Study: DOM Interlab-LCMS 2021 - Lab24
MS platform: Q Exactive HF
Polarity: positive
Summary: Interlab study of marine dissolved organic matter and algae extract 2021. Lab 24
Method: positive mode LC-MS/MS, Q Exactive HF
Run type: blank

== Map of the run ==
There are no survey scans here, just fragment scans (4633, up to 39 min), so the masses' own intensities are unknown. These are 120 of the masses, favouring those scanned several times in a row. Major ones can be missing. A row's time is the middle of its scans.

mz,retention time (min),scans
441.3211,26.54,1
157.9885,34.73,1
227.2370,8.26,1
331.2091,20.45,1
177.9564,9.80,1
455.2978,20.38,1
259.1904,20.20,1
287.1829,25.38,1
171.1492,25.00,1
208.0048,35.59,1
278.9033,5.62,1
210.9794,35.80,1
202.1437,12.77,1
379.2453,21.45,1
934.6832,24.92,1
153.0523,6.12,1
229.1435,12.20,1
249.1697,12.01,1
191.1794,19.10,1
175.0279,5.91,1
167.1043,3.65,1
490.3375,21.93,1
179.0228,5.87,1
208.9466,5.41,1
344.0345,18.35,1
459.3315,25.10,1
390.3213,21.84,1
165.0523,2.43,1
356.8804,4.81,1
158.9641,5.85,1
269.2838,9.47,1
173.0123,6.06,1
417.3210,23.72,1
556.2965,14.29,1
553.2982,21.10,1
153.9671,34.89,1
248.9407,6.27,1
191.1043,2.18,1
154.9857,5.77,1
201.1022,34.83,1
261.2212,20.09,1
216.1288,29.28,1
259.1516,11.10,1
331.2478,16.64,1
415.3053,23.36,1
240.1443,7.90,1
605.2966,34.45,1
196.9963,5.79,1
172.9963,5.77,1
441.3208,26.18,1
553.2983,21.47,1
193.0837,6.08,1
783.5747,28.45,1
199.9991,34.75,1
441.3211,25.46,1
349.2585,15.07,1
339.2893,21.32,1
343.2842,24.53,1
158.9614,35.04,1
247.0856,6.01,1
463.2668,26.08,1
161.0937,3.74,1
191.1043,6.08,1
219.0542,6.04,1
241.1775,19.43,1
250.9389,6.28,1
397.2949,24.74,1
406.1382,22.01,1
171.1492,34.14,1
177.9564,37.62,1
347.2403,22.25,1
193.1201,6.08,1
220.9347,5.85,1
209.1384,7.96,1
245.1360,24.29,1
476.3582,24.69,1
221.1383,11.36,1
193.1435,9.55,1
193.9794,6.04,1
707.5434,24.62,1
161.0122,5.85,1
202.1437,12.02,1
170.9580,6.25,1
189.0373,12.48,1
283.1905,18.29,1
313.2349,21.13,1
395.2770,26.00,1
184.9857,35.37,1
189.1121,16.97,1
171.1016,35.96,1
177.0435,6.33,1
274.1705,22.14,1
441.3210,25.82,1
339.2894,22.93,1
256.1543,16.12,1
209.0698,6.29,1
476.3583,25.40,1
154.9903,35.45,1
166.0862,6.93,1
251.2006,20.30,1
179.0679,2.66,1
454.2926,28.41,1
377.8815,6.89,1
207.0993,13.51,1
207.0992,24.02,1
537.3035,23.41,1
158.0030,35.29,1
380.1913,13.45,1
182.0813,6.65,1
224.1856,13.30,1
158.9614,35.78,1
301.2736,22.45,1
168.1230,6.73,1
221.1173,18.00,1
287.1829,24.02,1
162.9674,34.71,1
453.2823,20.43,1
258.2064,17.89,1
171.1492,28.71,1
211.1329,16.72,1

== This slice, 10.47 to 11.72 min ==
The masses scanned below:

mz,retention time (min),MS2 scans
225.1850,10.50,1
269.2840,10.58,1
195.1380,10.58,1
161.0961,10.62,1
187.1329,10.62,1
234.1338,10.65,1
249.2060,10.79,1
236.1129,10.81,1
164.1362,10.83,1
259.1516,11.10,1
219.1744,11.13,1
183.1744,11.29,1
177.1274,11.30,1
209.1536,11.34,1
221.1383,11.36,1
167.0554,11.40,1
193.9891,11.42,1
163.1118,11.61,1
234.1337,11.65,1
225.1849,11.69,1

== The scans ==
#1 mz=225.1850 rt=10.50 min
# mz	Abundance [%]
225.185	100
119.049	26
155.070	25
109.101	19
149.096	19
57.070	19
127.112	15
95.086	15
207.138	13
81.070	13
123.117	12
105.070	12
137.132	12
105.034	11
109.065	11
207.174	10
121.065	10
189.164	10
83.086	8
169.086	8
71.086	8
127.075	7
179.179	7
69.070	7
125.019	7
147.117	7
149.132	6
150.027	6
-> Ion formula C14H25O2+; adduct and structure open.
Annotated peaks: 57.070 = C4H9+; 69.070 = C5H9+; 71.086 = C5H11+; 81.070 = C6H9+; 83.086 = C6H11+; 95.086 = C7H11+; 105.070 = C8H9+; 109.065 = C7H9O+; 109.101 = C8H13+; 121.065 = C8H9O+; 123.117 = C9H15+; 127.075 = C7H11O2+ (C7H14 lost); 127.112 = C8H15O+ (C6H10O lost); 137.132 = C10H17+ (C4H8O2 lost); 147.117 = C11H15+; 149.132 = C11H17+ (C3H8O2 lost); 179.179 = C13H23+ (CH2O2 lost); 189.164 = C14H21+ (2 H2O lost); 207.174 = C14H23O+ (H2O lost); 225.185 = C14H25O2+ precursor

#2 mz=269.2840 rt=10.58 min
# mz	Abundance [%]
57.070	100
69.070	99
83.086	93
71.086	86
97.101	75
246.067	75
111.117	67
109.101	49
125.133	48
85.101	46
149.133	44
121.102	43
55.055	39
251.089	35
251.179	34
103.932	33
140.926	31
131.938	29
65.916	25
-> Tentatively the lipid FOH 18:1 (C18H36O, [M+H]+).
Annotated peaks: 55.055 = C4H7+; 57.070 = C4H9+; 69.070 = C5H9+; 71.086 = C5H11+; 83.086 = C6H11+; 85.101 = C6H13+; 97.101 = C7H13+; 109.101 = C8H13+; 111.117 = C8H15+; 125.133 = C9H17+

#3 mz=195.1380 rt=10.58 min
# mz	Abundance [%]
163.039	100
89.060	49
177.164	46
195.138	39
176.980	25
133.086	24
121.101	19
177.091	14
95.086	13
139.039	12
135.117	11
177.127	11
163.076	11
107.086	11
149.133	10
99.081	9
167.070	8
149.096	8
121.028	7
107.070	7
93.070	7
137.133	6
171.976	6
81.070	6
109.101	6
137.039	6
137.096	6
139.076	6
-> Ion C12H19O2+, likely [M+H]+ of C12H18O2; structure open.

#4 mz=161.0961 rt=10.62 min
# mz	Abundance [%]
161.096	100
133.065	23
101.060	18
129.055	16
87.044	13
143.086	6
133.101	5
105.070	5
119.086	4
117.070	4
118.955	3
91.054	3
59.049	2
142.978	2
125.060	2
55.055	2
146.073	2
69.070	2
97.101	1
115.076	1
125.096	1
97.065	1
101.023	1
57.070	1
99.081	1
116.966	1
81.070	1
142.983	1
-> Ion formula C11H13O+; adduct and structure open.
Annotated peaks: 55.055 = C4H7+; 57.070 = C4H9+; 59.049 = C3H7O+; 69.070 = C5H9+ (C6H4O lost); 81.070 = C6H9+ (C5H4O lost); 91.054 = C7H7+ (C4H6O lost); 97.065 = C6H9O+ (C5H4 lost); 105.070 = C8H9+ (C3H4O lost); 117.070 = C9H9+ (C2H4O lost); 119.086 = C9H11+ (C2H2O lost); 133.065 = C9H9O+ (C2H4 lost); 133.101 = C10H13+ (CO lost); 143.086 = C11H11+ (H2O lost); 161.096 = C11H13O+ precursor

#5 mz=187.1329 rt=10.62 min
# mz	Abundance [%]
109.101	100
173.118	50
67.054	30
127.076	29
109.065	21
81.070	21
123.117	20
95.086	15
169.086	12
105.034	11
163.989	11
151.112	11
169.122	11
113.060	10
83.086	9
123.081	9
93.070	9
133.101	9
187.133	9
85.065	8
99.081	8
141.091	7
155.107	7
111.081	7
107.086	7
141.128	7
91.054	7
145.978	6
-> Ion formula C10H19O3+; adduct and structure open.
Annotated peaks: 67.054 = C5H7+; 81.070 = C6H9+; 83.086 = C6H11+; 85.065 = C5H9O+; 91.054 = C7H7+; 93.070 = C7H9+; 95.086 = C7H11+ (C3H8O3 lost); 99.081 = C6H11O+ (C4H8O2 lost); 107.086 = C8H11+; 109.065 = C7H9O+; 109.101 = C8H13+ (C2H6O3 lost); 111.081 = C7H11O+ (C3H8O2 lost); 113.060 = C6H9O2+ (C4H10O lost); 123.081 = C8H11O+; 123.117 = C9H15+ (CH2O2 + H2O lost); 127.076 = C7H11O2+ (C3H8O lost); 133.101 = C10H13+ (3 H2O lost); 141.091 = C8H13O2+ (C2H6O lost); 141.128 = C9H17O+ (CH2O2 lost); 151.112 = C10H15O+ (2 H2O lost); 155.107 = C9H15O2+ (CH4O lost); 169.122 = C10H17O2+ (H2O lost); 173.118 = C9H17O3+ (CH2 lost); 187.133 = C10H19O3+ precursor

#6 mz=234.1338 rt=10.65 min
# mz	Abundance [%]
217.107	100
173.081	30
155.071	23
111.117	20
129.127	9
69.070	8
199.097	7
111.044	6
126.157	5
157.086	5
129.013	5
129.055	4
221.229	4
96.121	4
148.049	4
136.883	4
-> Ion formula C10H20NO5+; adduct and structure open.
Annotated peaks: 69.070 = C5H9+; 111.044 = C6H7O2+; 111.117 = C8H15+; 129.055 = C6H9O3+; 129.127 = C8H17O+; 155.071 = C8H11O3+; 157.086 = C8H13O3+ (C2H7NO2 lost); 173.081 = C8H13O4+ (C2H7NO lost); 199.097 = C10H15O4+ (H2O + NH3 lost); 217.107 = C10H17O5+ (NH3 lost)

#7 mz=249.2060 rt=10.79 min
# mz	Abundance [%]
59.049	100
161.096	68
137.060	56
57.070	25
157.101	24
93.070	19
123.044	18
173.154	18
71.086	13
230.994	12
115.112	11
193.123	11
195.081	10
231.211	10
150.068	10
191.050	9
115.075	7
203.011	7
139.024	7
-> Ion C13H29O4+, likely [M+H]+ of C13H28O4; structure open.

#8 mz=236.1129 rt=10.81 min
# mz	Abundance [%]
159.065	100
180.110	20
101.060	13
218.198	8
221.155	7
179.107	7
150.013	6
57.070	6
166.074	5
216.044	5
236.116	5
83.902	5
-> Tentatively triacetin, CC(=O)OCC(COC(C)=O)OC(C)=O or a related isomer (C9H14O6, [M+NH4]+).
Structure candidates for C9H14O6 [M+NH4]+, most likely first: triacetin, CC(=O)OCC(COC(C)=O)OC(C)=O 38%; 1,1-diacetyloxypropan-2-yl acetate, CC(=O)OC(C)C(OC(C)=O)OC(C)=O 8%; other 54%
Annotated peaks: 57.070 = C4H9+; 101.060 = C5H9O2+; 159.065 = C7H11O4+ (C2H7NO2 lost); 236.116 = C9H18NO6+ precursor

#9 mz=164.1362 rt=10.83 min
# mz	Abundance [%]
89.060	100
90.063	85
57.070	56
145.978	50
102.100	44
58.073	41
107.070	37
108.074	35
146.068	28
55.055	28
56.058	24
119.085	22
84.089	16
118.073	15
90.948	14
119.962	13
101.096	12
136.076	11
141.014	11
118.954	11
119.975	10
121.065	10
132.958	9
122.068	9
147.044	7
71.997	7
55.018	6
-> Losses from the precursor: C4H8 to 108.074.

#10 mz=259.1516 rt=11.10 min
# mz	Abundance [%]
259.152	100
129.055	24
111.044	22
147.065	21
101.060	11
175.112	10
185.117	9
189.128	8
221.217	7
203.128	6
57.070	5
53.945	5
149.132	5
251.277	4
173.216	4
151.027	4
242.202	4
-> Ion C11H24NaO5+, likely [M+Na]+ of C11H24O5; structure open. Class: Organooxygen compounds. Another ion of the same compound would help confirm this.
Annotated peaks: 57.070 = C4H9+; 101.060 = C5H9O2+; 111.044 = C6H7O2+; 129.055 = C6H9O3+; 147.065 = C6H11O4+; 185.117 = C10H17O3+; 203.128 = C10H19O4+; 259.152 = C11H24NaO5+ precursor

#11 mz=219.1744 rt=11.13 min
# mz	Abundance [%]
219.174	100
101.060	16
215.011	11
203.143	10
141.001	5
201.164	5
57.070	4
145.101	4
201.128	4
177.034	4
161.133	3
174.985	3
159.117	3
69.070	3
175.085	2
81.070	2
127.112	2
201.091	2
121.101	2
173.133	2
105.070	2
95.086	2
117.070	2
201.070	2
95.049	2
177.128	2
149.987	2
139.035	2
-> Ion formula C15H23O+; adduct and structure open.

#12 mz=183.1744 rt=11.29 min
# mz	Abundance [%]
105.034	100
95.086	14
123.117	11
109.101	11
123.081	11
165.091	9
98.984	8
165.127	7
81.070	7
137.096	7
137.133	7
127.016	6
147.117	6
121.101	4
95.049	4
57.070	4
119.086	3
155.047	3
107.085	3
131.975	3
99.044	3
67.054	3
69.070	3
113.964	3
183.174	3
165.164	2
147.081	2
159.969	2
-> Ion C12H23O+, likely [M+H]+ of C12H22O; structure open. Some main peaks are unassigned, so the spectrum may be mixed.

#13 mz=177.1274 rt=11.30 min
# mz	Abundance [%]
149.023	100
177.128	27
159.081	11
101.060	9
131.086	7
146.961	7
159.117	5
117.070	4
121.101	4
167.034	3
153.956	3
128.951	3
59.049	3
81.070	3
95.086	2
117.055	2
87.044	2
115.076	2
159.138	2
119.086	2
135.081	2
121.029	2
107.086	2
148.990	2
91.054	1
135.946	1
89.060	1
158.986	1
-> Ion formula C12H17O+; adduct and structure open. Another ion of the same compound would help confirm this. Some main peaks are unassigned, so the spectrum may be mixed.

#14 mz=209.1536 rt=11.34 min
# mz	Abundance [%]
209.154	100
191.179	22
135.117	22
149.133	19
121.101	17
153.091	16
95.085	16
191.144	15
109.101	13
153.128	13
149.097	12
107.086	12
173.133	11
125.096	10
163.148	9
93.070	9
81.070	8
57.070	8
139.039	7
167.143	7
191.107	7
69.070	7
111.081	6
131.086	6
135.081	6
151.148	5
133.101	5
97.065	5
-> Ion formula C13H21O2+; adduct and structure open.
Annotated peaks: 57.070 = C4H9+; 69.070 = C5H9+; 81.070 = C6H9+; 93.070 = C7H9+; 95.085 = C7H11+; 97.065 = C6H9O+; 107.086 = C8H11+; 109.101 = C8H13+; 111.081 = C7H11O+ (C6H10O lost); 121.101 = C9H13+ (C4H8O2 lost); 125.096 = C8H13O+ (C5H8O lost); 131.086 = C10H11+; 133.101 = C10H13+ (C3H8O2 lost); 135.081 = C9H11O+ (C4H10O lost); 135.117 = C10H15+ (C3H6O2 lost); 149.097 = C10H13O+ (C3H8O lost); 149.133 = C11H17+ (C2H4O2 lost); 151.148 = C11H19+ (C2H2O2 lost); 153.091 = C9H13O2+ (C4H8 lost); 153.128 = C10H17O+ (C3H4O lost); 163.148 = C12H19+ (CH2O2 lost); 167.143 = C11H19O+ (C2H2O lost); 173.133 = C13H17+ (2 H2O lost); 191.144 = C13H19O+ (H2O lost); 209.154 = C13H21O2+ precursor

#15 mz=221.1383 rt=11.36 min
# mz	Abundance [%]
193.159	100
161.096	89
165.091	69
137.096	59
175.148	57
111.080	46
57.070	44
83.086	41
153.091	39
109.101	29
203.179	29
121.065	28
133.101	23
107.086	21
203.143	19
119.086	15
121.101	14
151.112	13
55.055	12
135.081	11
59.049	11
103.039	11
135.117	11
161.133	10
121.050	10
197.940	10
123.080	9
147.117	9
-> Fragments with one fitting formula: 121.050 C4H9O4+, 103.039 C4H7O3+, 83.086 C6H11+, 59.049 C3H7O+, 57.070 C4H9+, 55.055 C4H7+.

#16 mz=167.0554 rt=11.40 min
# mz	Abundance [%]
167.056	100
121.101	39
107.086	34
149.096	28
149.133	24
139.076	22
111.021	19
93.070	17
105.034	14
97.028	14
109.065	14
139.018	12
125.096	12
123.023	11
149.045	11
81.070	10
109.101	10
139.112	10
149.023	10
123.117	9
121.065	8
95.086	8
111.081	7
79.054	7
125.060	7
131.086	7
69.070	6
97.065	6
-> Losses from the precursor: H2O to 149.045. Fragments with one fitting formula: 97.065 C6H9O+.

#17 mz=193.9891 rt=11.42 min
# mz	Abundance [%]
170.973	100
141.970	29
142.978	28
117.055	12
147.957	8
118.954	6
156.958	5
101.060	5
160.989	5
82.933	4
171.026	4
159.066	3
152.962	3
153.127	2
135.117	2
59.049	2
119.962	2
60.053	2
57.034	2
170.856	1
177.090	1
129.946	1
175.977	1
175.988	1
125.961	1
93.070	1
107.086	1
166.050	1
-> Likely inorganic or metal-containing ion.

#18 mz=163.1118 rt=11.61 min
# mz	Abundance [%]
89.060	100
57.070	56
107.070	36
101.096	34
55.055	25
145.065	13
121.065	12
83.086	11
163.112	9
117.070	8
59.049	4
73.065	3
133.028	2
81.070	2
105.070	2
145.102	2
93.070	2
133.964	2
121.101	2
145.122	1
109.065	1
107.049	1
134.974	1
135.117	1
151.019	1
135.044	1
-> Ion formula C11H15O+; adduct and structure open.

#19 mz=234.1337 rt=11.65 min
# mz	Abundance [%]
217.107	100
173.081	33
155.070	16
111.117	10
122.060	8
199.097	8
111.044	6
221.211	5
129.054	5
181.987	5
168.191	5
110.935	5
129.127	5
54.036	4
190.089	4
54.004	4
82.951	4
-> Ion formula C10H20NO5+; adduct and structure open.
Annotated peaks: 111.044 = C6H7O2+; 111.117 = C8H15+; 129.054 = C6H9O3+; 129.127 = C8H17O+; 155.070 = C8H11O3+; 173.081 = C8H13O4+ (C2H7NO lost); 199.097 = C10H15O4+ (H2O + NH3 lost); 217.107 = C10H17O5+ (NH3 lost)

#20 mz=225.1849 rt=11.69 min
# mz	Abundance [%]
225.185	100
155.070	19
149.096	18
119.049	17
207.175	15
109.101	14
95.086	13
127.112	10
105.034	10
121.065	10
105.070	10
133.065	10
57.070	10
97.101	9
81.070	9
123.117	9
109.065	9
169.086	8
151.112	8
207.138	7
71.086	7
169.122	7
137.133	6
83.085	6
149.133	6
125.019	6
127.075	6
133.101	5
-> Ion formula C14H25O2+; adduct and structure open.
Annotated peaks: 57.070 = C4H9+; 71.086 = C5H11+; 81.070 = C6H9+; 83.085 = C6H11+; 95.086 = C7H11+; 97.101 = C7H13+; 105.070 = C8H9+; 109.065 = C7H9O+; 109.101 = C8H13+; 121.065 = C8H9O+; 123.117 = C9H15+; 127.075 = C7H11O2+ (C7H14 lost); 127.112 = C8H15O+ (C6H10O lost); 137.133 = C10H17+ (C4H8O2 lost); 149.133 = C11H17+ (C3H8O2 lost); 151.112 = C10H15O+ (C4H10O lost); 169.122 = C10H17O2+ (C4H8 lost); 207.175 = C14H23O+ (H2O lost); 225.185 = C14H25O2+ precursor

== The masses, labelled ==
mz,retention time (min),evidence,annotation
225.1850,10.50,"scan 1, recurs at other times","C14H25O2+ (perhaps background, or a peak's tail)"
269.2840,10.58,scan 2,"tentatively FOH 18:1, C18H36O [M+H]+"
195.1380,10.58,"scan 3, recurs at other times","probably C12H18O2 [M+H]+ (perhaps background, or a peak's tail)"
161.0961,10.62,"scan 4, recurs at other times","C11H13O+ (perhaps background, or a peak's tail)"
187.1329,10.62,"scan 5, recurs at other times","C10H19O3+ (perhaps background, or a peak's tail)"
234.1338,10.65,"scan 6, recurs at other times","C10H20NO5+ (perhaps background, or a peak's tail)"
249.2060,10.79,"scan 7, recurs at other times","probably C13H28O4 [M+H]+ (perhaps background, or a peak's tail)"
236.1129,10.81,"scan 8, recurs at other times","tentatively triacetin or an isomer, C9H14O6 [M+NH4]+ (perhaps background, or a peak's tail)"
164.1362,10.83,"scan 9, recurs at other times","unassigned (perhaps background, or a peak's tail)"
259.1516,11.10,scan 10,probably C11H24O5 [M+Na]+
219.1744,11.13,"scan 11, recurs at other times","probably C15H23O+ (perhaps background, or a peak's tail)"
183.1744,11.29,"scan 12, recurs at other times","probably C12H22O [M+H]+ (the spectrum may be mixed) (perhaps background, or a peak's tail)"
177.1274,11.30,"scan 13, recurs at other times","probably C12H17O+ (the spectrum may be mixed) (perhaps background, or a peak's tail)"
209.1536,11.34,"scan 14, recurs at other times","C13H21O2+ (perhaps background, or a peak's tail)"
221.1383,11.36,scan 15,unassigned
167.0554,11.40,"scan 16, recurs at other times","unassigned (perhaps background, or a peak's tail)"
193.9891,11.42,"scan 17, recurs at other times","probably an inorganic or metal-containing ion (perhaps background, or a peak's tail)"
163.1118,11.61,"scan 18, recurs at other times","probably C11H15O+ (perhaps background, or a peak's tail)"
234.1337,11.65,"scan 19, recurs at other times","C10H20NO5+ (perhaps background, or a peak's tail)"
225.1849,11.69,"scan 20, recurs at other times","C14H25O2+ (perhaps background, or a peak's tail)"